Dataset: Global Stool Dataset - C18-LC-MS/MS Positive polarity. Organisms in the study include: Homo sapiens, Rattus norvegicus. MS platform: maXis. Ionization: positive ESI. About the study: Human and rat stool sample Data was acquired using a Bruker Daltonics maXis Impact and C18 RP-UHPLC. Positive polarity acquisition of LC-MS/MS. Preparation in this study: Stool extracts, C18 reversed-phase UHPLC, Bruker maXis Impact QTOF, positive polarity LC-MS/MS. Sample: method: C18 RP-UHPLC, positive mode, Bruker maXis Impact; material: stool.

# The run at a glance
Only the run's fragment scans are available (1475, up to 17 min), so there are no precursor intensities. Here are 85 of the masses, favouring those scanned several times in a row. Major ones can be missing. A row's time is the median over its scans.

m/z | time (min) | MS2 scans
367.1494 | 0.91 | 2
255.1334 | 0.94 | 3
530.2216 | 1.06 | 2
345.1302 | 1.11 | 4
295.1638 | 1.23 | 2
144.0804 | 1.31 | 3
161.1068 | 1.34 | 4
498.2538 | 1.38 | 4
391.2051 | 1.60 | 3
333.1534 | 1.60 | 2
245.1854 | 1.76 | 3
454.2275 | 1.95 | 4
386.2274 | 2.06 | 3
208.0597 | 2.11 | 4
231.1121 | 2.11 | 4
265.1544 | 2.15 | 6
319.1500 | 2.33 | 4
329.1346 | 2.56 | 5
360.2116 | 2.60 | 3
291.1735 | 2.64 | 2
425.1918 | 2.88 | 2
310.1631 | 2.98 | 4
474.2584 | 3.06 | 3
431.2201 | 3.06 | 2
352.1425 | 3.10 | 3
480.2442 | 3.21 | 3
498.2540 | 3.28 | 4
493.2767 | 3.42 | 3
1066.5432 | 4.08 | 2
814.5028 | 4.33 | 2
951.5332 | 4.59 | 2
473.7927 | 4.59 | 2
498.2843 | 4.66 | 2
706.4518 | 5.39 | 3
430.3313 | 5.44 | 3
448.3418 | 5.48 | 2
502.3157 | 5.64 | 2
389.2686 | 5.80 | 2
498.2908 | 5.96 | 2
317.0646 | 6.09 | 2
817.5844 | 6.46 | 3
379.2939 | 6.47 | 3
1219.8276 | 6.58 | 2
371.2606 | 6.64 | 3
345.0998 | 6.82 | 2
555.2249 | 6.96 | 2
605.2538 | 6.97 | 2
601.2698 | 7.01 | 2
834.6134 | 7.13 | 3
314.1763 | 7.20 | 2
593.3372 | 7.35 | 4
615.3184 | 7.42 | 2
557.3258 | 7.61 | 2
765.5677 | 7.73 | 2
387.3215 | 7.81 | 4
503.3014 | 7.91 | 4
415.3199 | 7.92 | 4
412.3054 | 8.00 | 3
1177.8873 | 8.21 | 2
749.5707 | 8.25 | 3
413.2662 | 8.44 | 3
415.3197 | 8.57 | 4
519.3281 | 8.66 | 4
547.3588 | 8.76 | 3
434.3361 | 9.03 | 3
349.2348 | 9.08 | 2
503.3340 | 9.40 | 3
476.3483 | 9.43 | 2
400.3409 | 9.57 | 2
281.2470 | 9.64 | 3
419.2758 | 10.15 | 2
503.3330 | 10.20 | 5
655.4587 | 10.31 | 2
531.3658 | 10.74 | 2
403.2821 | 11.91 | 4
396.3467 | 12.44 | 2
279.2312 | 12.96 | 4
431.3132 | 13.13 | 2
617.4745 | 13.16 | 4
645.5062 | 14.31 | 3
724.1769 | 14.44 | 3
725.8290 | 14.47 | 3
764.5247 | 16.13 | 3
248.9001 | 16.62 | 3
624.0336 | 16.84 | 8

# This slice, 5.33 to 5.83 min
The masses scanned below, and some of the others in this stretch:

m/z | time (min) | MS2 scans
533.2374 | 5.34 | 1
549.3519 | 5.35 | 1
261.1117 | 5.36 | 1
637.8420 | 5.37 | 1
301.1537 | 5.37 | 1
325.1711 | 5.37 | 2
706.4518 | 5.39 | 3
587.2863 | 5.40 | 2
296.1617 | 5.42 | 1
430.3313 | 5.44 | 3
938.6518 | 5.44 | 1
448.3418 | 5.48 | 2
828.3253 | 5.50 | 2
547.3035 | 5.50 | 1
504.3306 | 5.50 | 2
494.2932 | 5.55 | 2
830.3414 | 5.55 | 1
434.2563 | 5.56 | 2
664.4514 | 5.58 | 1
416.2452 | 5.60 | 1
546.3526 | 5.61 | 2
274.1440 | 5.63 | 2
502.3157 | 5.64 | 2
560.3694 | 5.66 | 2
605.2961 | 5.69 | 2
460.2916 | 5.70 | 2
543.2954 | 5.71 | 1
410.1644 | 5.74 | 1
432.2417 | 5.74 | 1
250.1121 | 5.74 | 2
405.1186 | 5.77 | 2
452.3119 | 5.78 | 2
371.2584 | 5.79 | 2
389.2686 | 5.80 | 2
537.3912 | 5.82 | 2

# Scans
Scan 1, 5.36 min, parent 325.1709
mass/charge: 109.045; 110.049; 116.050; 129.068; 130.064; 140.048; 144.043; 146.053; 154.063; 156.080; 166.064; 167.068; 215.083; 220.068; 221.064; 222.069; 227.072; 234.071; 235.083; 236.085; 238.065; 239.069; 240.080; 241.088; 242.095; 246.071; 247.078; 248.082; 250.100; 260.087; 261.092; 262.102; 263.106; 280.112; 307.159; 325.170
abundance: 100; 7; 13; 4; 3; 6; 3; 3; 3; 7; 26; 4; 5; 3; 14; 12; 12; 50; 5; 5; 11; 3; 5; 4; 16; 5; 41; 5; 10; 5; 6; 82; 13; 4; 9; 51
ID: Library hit: Citalopram; C20H21FN2O; [M+H]+; CN(C)CCCC1(c2ccc(F)cc2)OCc2cc(C#N)ccc21. Class: Benzenoids > Benzene and substituted derivatives.
Assigned peaks:
- 109.045 C7H6F+ fluorobenzyl
- 129.068 C10H9+
- 140.048 C10H6N+
- 144.043 C9H6NO+
- 154.063 C11H8N+
- 156.080 C11H10N+
- 215.083 C17H11+
- 222.069 C15H9FN+
- 236.085 C16H11FN+
- 238.065 C15H9FNO+ (*C1(c2ccc(F)cc2)OCc2cc(C#N)ccc21)
- 240.080 C15H11FNO+ (*C1(c2ccc(F)cc2)OCc2cc(C#N)ccc21)
- 242.095 C15H13FNO+
- 250.100 C17H13FN+
- 262.102 C18H13FN+
- 307.159 C20H20FN2+
- 325.170 C20H22FN2O+ (precursor)

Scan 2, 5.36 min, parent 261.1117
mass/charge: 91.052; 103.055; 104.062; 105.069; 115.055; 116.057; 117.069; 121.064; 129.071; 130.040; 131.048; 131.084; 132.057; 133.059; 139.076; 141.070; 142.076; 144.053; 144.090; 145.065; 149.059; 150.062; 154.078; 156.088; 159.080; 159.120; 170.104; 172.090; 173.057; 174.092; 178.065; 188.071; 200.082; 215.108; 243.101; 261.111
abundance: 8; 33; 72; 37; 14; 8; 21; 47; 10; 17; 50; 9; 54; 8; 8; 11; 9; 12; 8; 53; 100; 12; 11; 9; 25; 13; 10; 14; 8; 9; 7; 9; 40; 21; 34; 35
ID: The ion is C15H17O4+.
Assigned peaks:
- 103.055 C8H7+
- 105.069 C8H9+
- 115.055 C9H7+
- 117.069 C9H9+
- 121.064 C8H9O+
- 129.071 C10H9+
- 131.048 C9H7O+
- 131.084 C10H11+
- 139.076 C8H11O2+
- 141.070 C11H9+
- 145.065 C10H9O+
- 149.059 C9H9O2+
- 159.080 C11H11O+
- 215.108 C14H15O2+
- 243.101 C15H15O3+
- 261.111 C15H17O4+ (precursor)

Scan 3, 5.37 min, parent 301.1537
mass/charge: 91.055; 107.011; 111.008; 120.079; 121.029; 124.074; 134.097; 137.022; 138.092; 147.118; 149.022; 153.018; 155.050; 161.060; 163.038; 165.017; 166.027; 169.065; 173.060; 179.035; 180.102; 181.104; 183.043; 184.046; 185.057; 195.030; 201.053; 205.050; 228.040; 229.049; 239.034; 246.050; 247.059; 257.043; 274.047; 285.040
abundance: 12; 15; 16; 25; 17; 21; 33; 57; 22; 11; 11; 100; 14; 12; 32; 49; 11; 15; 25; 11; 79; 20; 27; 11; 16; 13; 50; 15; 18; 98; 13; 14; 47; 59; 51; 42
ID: No annotation.

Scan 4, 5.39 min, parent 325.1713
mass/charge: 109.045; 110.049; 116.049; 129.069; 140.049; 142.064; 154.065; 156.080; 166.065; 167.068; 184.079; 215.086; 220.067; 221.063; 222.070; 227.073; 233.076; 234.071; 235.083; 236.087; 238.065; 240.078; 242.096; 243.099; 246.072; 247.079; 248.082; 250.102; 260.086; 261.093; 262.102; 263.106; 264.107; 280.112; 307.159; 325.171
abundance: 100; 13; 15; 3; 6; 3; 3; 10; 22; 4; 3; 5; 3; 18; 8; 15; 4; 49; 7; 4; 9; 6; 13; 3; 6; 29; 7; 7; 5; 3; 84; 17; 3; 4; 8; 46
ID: Putatively Citalopram (C20H21FN2O, [M+H]+): c1(C2(CCCN(C)C)OCc3cc(C#N)ccc32)ccc(F)cc1 Stereochemistry is not determined. Class: Benzenoids / Benzene and substituted derivatives.
Assigned peaks:
- 109.045 C7H6F+ fluorobenzyl
- 129.069 C10H9+
- 156.080 C11H10N+
- 222.070 C15H9FN+
- 233.076 C17H10F+
- 236.087 C16H11FN+
- 238.065 C15H9FNO+ (*C1(c2ccc(F)cc2)OCc2cc(C#N)ccc21)
- 242.096 C15H13FNO+
- 250.102 C17H13FN+
- 262.102 C18H13FN+
- 307.159 C20H20FN2+
- 325.171 C20H22FN2O+ (precursor)

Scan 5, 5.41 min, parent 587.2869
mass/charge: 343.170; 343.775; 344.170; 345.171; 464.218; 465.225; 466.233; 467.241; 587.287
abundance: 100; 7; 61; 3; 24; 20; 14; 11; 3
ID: Ion C33H39N4O6+, likely [M+H]+ of C33H38N4O6; structure open. Likely class: Tetrapyrroles and derivatives.
Assigned peaks:
- 343.170 C24H23O2+
- 587.287 C33H39N4O6+ (precursor)
Structure candidates for C33H38N4O6 [M+H]+, most likely first:
- C=CC1=C(C)C(Cc2[nH]c(C=C3N=C(CC4NC(=O)C(C)=C4C=C)C(C)=C3CCC(=O)O)c(CCC(=O)O)c2C)NC1=O (in silico), p=0.13
- something else, p=0.87

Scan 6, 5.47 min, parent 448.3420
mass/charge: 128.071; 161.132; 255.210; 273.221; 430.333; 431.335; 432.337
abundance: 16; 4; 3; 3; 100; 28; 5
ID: The ion is C27H46NO4+. Likely class: Steroids and steroid derivatives.
Assigned peaks:
- 128.071 C6H10NO2+
- 430.333 C27H44NO3+

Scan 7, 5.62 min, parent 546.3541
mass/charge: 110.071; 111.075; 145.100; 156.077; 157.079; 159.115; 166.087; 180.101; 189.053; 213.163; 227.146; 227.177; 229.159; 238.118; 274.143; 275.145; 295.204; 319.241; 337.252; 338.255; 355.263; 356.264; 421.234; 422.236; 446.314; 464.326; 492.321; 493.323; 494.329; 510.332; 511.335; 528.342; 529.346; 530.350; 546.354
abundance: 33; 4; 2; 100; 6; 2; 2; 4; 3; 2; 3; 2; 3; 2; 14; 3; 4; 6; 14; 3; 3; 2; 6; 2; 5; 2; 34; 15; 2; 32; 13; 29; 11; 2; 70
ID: Putatively His-CA (C30H47N3O6, [M+H]+): CC(CCC(=O)NC(Cc1c[nH]cn1)C(=O)O)C1CCC2C3C(O)CC4CC(O)CCC4(C)C3CC(O)C12C.
Assigned peaks:
- 110.071 C5H8N3+ histidine immonium
- 156.077 C6H10N3O2+ (*NC(Cc1c[nH]cn1)C(=O)O)
- 213.163 C16H21+
- 229.159 C16H21O+
- 337.252 C24H33O+
- 446.314 C29H40N3O+
- 464.326 C29H42N3O2+
- 492.321 C30H42N3O3+
- 510.332 C30H44N3O4+
- 528.342 C30H46N3O5+
- 546.354 C30H48N3O6+ (precursor)

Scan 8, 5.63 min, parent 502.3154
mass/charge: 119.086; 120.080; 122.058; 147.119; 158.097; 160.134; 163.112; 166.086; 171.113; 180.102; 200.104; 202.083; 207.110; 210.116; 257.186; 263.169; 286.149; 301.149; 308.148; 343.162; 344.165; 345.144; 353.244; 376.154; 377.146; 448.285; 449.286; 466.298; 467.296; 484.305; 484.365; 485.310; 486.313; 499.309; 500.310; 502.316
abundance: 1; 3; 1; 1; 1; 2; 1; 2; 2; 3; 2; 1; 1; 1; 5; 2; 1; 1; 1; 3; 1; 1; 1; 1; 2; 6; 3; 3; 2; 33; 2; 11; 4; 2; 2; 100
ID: Ion formula probably C29H44NO6+. This scan alone may not settle the call.
Assigned peaks:
- 119.086 C9H11+
- 120.080 C8H10N+
- 160.134 C8H18NO2+
- 163.112 C11H15O+
- 166.086 C9H12NO2+
- 180.102 C10H14NO2+
- 308.148 C16H22NO5+
- 353.244 C24H33O2+
- 448.285 C29H38NO3+
- 466.298 C29H40NO4+
- 484.305 C29H42NO5+

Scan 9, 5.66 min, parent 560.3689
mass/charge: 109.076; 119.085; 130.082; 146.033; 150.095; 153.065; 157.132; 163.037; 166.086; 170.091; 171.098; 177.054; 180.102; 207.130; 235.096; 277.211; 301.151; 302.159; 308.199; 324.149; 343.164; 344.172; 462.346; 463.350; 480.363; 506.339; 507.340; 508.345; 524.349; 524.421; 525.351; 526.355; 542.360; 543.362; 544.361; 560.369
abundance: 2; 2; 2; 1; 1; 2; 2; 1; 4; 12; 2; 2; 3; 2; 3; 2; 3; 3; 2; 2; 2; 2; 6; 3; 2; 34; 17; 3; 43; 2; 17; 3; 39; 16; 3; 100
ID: Ion C31H50N3O6+, likely [M+H]+ of C31H49N3O6; structure open. Likely class: Steroids and steroid derivatives.
Assigned peaks:
- 109.076 C6H9N2+
- 119.085 C9H11+
- 153.065 C7H9N2O2+
- 166.086 C9H12NO2+
- 170.091 C7H12N3O2+
- 177.054 C10H9O3+
- 180.102 C10H14NO2+
- 235.096 C13H15O4+
- 302.159 C14H24NO6+
- 343.164 C19H23N2O4+
- 462.346 C30H44N3O+
- 506.339 C31H44N3O3+
- 507.340 C28H47N2O6+
- 524.349 C31H46N3O4+
- 542.360 C31H48N3O5+
- 560.369 C31H50N3O6+ (precursor)
Structure candidates for C31H49N3O6 [M+H]+, most likely first:
- CC(CCC(=O)NC(Cc1cncn1C)C(=O)O)C1CCC2C3C(O)CC4CC(O)CCC4(C)C3CC(O)C12C (in silico), p=0.22
- something else, p=0.78

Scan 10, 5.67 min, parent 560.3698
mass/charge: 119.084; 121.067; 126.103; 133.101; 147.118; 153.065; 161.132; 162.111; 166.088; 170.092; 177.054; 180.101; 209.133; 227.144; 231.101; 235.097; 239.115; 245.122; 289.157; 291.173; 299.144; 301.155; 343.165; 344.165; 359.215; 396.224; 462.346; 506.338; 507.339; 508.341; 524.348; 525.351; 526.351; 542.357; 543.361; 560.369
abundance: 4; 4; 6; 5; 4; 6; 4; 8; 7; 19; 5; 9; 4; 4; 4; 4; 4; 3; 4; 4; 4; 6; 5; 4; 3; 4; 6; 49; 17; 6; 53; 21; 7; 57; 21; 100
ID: Ion C31H50N3O6+, likely [M+H]+ of C31H49N3O6; structure open. Likely class: Steroids and steroid derivatives.
Assigned peaks:
- 119.084 C9H11+
- 126.103 C6H12N3+
- 133.101 C10H13+
- 147.118 C11H15+
- 153.065 C7H9N2O2+
- 161.132 C12H17+
- 162.111 C7H16NO3+
- 166.088 C9H12NO2+
- 170.092 C7H12N3O2+
- 177.054 C10H9O3+
- 180.101 C10H14NO2+
- 209.133 C16H17+
- 227.144 C16H19O+
- 231.101 C14H15O3+
- 235.097 C13H15O4+
- 299.144 C22H19O+
- 343.165 C19H23N2O4+
- 359.215 C17H31N2O6+
- 462.346 C30H44N3O+
- 506.338 C31H44N3O3+
- 524.348 C31H46N3O4+
- 542.357 C31H48N3O5+
- 560.369 C31H50N3O6+ (precursor)
Structure candidates for C31H49N3O6 [M+H]+, most likely first:
- CC(CCC(=O)NC(Cc1cncn1C)C(=O)O)C1CCC2C3C(O)CC4CC(O)CCC4(C)C3CC(O)C12C (in silico), p=0.22
- something else, p=0.78

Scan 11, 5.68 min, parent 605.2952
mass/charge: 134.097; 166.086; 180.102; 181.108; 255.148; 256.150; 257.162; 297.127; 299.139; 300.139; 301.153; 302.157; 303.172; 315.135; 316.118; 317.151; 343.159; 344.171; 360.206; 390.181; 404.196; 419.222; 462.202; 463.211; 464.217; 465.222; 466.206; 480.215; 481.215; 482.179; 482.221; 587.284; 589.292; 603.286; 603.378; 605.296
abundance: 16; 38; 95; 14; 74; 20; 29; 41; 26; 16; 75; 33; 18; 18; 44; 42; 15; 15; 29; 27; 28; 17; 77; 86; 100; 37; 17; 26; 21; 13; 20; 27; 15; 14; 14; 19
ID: Ion C33H41N4O7+, likely [M+H]+ of C33H40N4O7; structure open. Likely class: Tetrapyrroles and derivatives.
Assigned peaks:
- 134.097 C9H12N+
- 166.086 C9H12NO2+
- 180.102 C10H14NO2+
- 255.148 C16H19N2O+
- 297.127 C22H17O+
- 300.139 C21H18NO+
- 316.118 C17H18NO5+
- 360.206 C23H26N3O+
- 390.181 C23H24N3O3+
- 404.196 C24H26N3O3+
- 463.211 C28H31O6+
- 466.206 C30H28NO4+
- 481.215 C30H29N2O4+
- 482.221 C27H32NO7+
- 587.284 C33H39N4O6+
- 605.296 C33H41N4O7+ (precursor)
Structure candidates for C33H40N4O7 [M+H]+, most likely first:
- C=CC1=C(C)C(Cc2[nH]c(Cc3[nH]c(C=C4NC(=O)C(C)C4C=CO)c(C)c3CCC(=O)O)c(CCC(=O)O)c2C)NC1=O, p=0.06
- Phycoviolobilin, CCC1=C(C)C(=CC2=NC(=Cc3[nH]c(CC4NC(=O)C(C)=C4C(C)O)c(C)c3CCC(=O)O)C(CCC(=O)O)=C2C)NC1=O, p=0.06
- something else, p=0.88

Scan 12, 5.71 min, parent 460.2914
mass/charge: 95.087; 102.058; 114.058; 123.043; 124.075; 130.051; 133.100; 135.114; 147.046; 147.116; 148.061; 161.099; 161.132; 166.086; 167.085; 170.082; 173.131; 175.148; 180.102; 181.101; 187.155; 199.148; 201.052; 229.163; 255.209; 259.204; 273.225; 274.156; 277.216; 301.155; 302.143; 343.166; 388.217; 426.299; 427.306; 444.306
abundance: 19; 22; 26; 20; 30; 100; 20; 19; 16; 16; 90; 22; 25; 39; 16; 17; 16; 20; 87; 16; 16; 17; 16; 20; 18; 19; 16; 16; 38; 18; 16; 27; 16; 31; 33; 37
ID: Ion formula probably C23H42NO8+. This scan alone may not settle the call.
Assigned peaks:
- 95.087 C7H11+
- 123.043 C7H7O2+
- 133.100 C10H13+
- 147.116 C11H15+
- 161.132 C12H17+
- 166.086 C9H12NO2+
- 167.085 C13H11+
- 170.082 C8H12NO3+
- 173.131 C13H17+
- 175.148 C13H19+
- 180.102 C10H14NO2+
- 181.101 C14H13+
- 199.148 C15H19+
- 277.216 C18H29O2+

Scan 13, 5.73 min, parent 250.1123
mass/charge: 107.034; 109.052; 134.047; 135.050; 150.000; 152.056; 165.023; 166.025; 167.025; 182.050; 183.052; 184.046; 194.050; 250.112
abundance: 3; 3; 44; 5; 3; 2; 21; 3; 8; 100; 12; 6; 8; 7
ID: Ion C11H16N5S+, likely [M+H]+ of C11H15N5S; structure open. Likely class: Imidazopyrimidines.
Assigned peaks:
- 134.047 C5H4N5+
- 165.023 C6H5N4S+
- 182.050 C6H8N5S+
- 194.050 C7H8N5S+
- 250.112 C11H16N5S+ (precursor)
Structure candidates for C11H15N5S [M+H]+, most likely first:
- N-(3-methylbut-2-enyl)-2-methylsulfanyl-7H-purin-6-amine, CSc1nc(NCC=C(C)C)c2[nH]cnc2n1, p=0.34
- something else, p=0.66

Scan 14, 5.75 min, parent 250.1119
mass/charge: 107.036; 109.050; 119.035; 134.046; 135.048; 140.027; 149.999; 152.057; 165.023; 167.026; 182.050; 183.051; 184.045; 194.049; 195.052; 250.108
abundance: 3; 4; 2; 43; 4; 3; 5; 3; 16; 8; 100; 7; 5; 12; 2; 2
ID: Ion C11H16N5S+, likely [M+H]+ of C11H15N5S; structure open. Likely class: Imidazopyrimidines.
Assigned peaks:
- 134.046 C5H4N5+
- 165.023 C6H5N4S+
- 182.050 C6H8N5S+
- 194.049 C7H8N5S+
Structure candidates for C11H15N5S [M+H]+, most likely first:
- N-(3-methylbut-2-enyl)-2-methylsulfanyl-7H-purin-6-amine, CSc1nc(NCC=C(C)C)c2[nH]cnc2n1, p=0.34
- something else, p=0.66

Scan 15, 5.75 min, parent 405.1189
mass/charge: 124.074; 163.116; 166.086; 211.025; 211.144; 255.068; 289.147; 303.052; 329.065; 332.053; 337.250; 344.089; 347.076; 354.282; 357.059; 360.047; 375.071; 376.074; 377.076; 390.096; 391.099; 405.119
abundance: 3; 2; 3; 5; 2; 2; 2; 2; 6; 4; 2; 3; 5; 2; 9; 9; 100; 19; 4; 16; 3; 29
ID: Ion C20H21O9+, likely [M+H]+ of C20H20O9; structure open. Likely class: Flavonoids.
Assigned peaks:
- 211.025 C9H7O6+
- 329.065 C17H13O7+
- 347.076 C17H15O8+
- 357.059 C18H13O8+
- 375.071 C18H15O9+
- 405.119 C20H21O9+ (precursor)

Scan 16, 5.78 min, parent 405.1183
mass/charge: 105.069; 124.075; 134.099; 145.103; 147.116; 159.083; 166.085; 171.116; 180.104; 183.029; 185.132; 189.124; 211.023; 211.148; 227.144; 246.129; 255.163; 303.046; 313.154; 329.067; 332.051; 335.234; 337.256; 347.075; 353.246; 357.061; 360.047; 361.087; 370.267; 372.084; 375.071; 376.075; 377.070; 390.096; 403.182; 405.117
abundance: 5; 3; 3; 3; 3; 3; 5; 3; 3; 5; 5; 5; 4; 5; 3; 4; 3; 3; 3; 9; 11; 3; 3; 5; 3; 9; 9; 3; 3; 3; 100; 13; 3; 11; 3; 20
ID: Ion C20H21O9+, likely [M+H]+ of C20H20O9; structure open. Likely class: Flavonoids.
Assigned peaks:
- 105.069 C8H9+
- 183.029 C8H7O5+
- 185.132 C14H17+
- 211.023 C9H7O6+
- 211.148 C16H19+
- 329.067 C17H13O7+
- 347.075 C17H15O8+
- 357.061 C18H13O8+
- 375.071 C18H15O9+
- 405.117 C20H21O9+ (precursor)

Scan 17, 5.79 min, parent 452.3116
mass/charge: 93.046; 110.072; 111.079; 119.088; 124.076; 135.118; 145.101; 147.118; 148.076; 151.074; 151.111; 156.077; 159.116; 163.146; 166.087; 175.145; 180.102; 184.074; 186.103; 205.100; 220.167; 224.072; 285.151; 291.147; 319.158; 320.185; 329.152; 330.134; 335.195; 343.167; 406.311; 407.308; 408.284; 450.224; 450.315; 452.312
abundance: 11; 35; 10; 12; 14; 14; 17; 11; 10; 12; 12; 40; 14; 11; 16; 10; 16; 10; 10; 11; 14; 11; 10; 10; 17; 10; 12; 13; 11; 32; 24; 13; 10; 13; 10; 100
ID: Ion C24H42N3O5+, likely [M+H]+ of C24H41N3O5; structure open. This scan alone may not settle the call.
Assigned peaks:
- 93.046 C5H5N2+
- 110.072 C5H8N3+
- 124.076 C7H10NO+
- 135.118 C10H15+
- 145.101 C11H13+
- 147.118 C11H15+
- 148.076 C9H10NO+
- 151.074 C9H11O2+
- 151.111 C10H15O+
- 156.077 C6H10N3O2+
- 159.116 C12H15+
- 166.087 C9H12NO2+
- 175.145 C8H19N2O2+
- 180.102 C10H14NO2+
- 186.103 C11H12N3+
- 205.100 C16H13+
- 224.072 C14H10NO2+
- 320.185 C18H26NO4+
- 335.195 C18H27N2O4+
- 406.311 C23H40N3O3+
- 408.284 C22H38N3O4+
- 452.312 C24H42N3O5+ (precursor)

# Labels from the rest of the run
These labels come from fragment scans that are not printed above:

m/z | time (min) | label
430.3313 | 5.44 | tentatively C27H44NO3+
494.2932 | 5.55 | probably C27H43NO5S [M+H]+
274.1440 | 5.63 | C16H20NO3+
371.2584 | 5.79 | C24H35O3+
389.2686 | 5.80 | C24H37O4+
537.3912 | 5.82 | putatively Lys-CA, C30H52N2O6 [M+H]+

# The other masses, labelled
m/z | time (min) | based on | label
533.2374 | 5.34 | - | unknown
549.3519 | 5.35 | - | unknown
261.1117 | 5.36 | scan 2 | C15H17O4+
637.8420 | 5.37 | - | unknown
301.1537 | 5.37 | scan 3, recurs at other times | unknown (perhaps background, or a peak's tail)
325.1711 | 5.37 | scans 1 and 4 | putatively Citalopram, C20H21FN2O [M+H]+
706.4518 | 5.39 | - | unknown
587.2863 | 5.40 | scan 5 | probably C33H38N4O6 [M+H]+
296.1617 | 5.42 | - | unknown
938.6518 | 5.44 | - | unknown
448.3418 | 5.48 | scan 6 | C27H46NO4+
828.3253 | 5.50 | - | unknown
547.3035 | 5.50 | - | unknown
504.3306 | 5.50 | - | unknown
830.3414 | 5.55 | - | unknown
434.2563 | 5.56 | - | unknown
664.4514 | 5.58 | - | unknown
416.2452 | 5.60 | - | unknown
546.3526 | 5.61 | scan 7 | putatively His-CA, C30H47N3O6 [M+H]+
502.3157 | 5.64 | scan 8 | tentatively C29H44NO6+
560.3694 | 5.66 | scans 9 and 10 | probably C31H49N3O6 [M+H]+
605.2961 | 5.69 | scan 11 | probably C33H40N4O7 [M+H]+
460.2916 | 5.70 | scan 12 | tentatively C23H42NO8+
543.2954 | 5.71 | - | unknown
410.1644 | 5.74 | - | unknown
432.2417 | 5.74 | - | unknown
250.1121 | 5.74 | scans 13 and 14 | probably C11H15N5S [M+H]+
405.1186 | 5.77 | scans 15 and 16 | probably C20H20O9 [M+H]+
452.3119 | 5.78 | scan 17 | probably C24H41N3O5 [M+H]+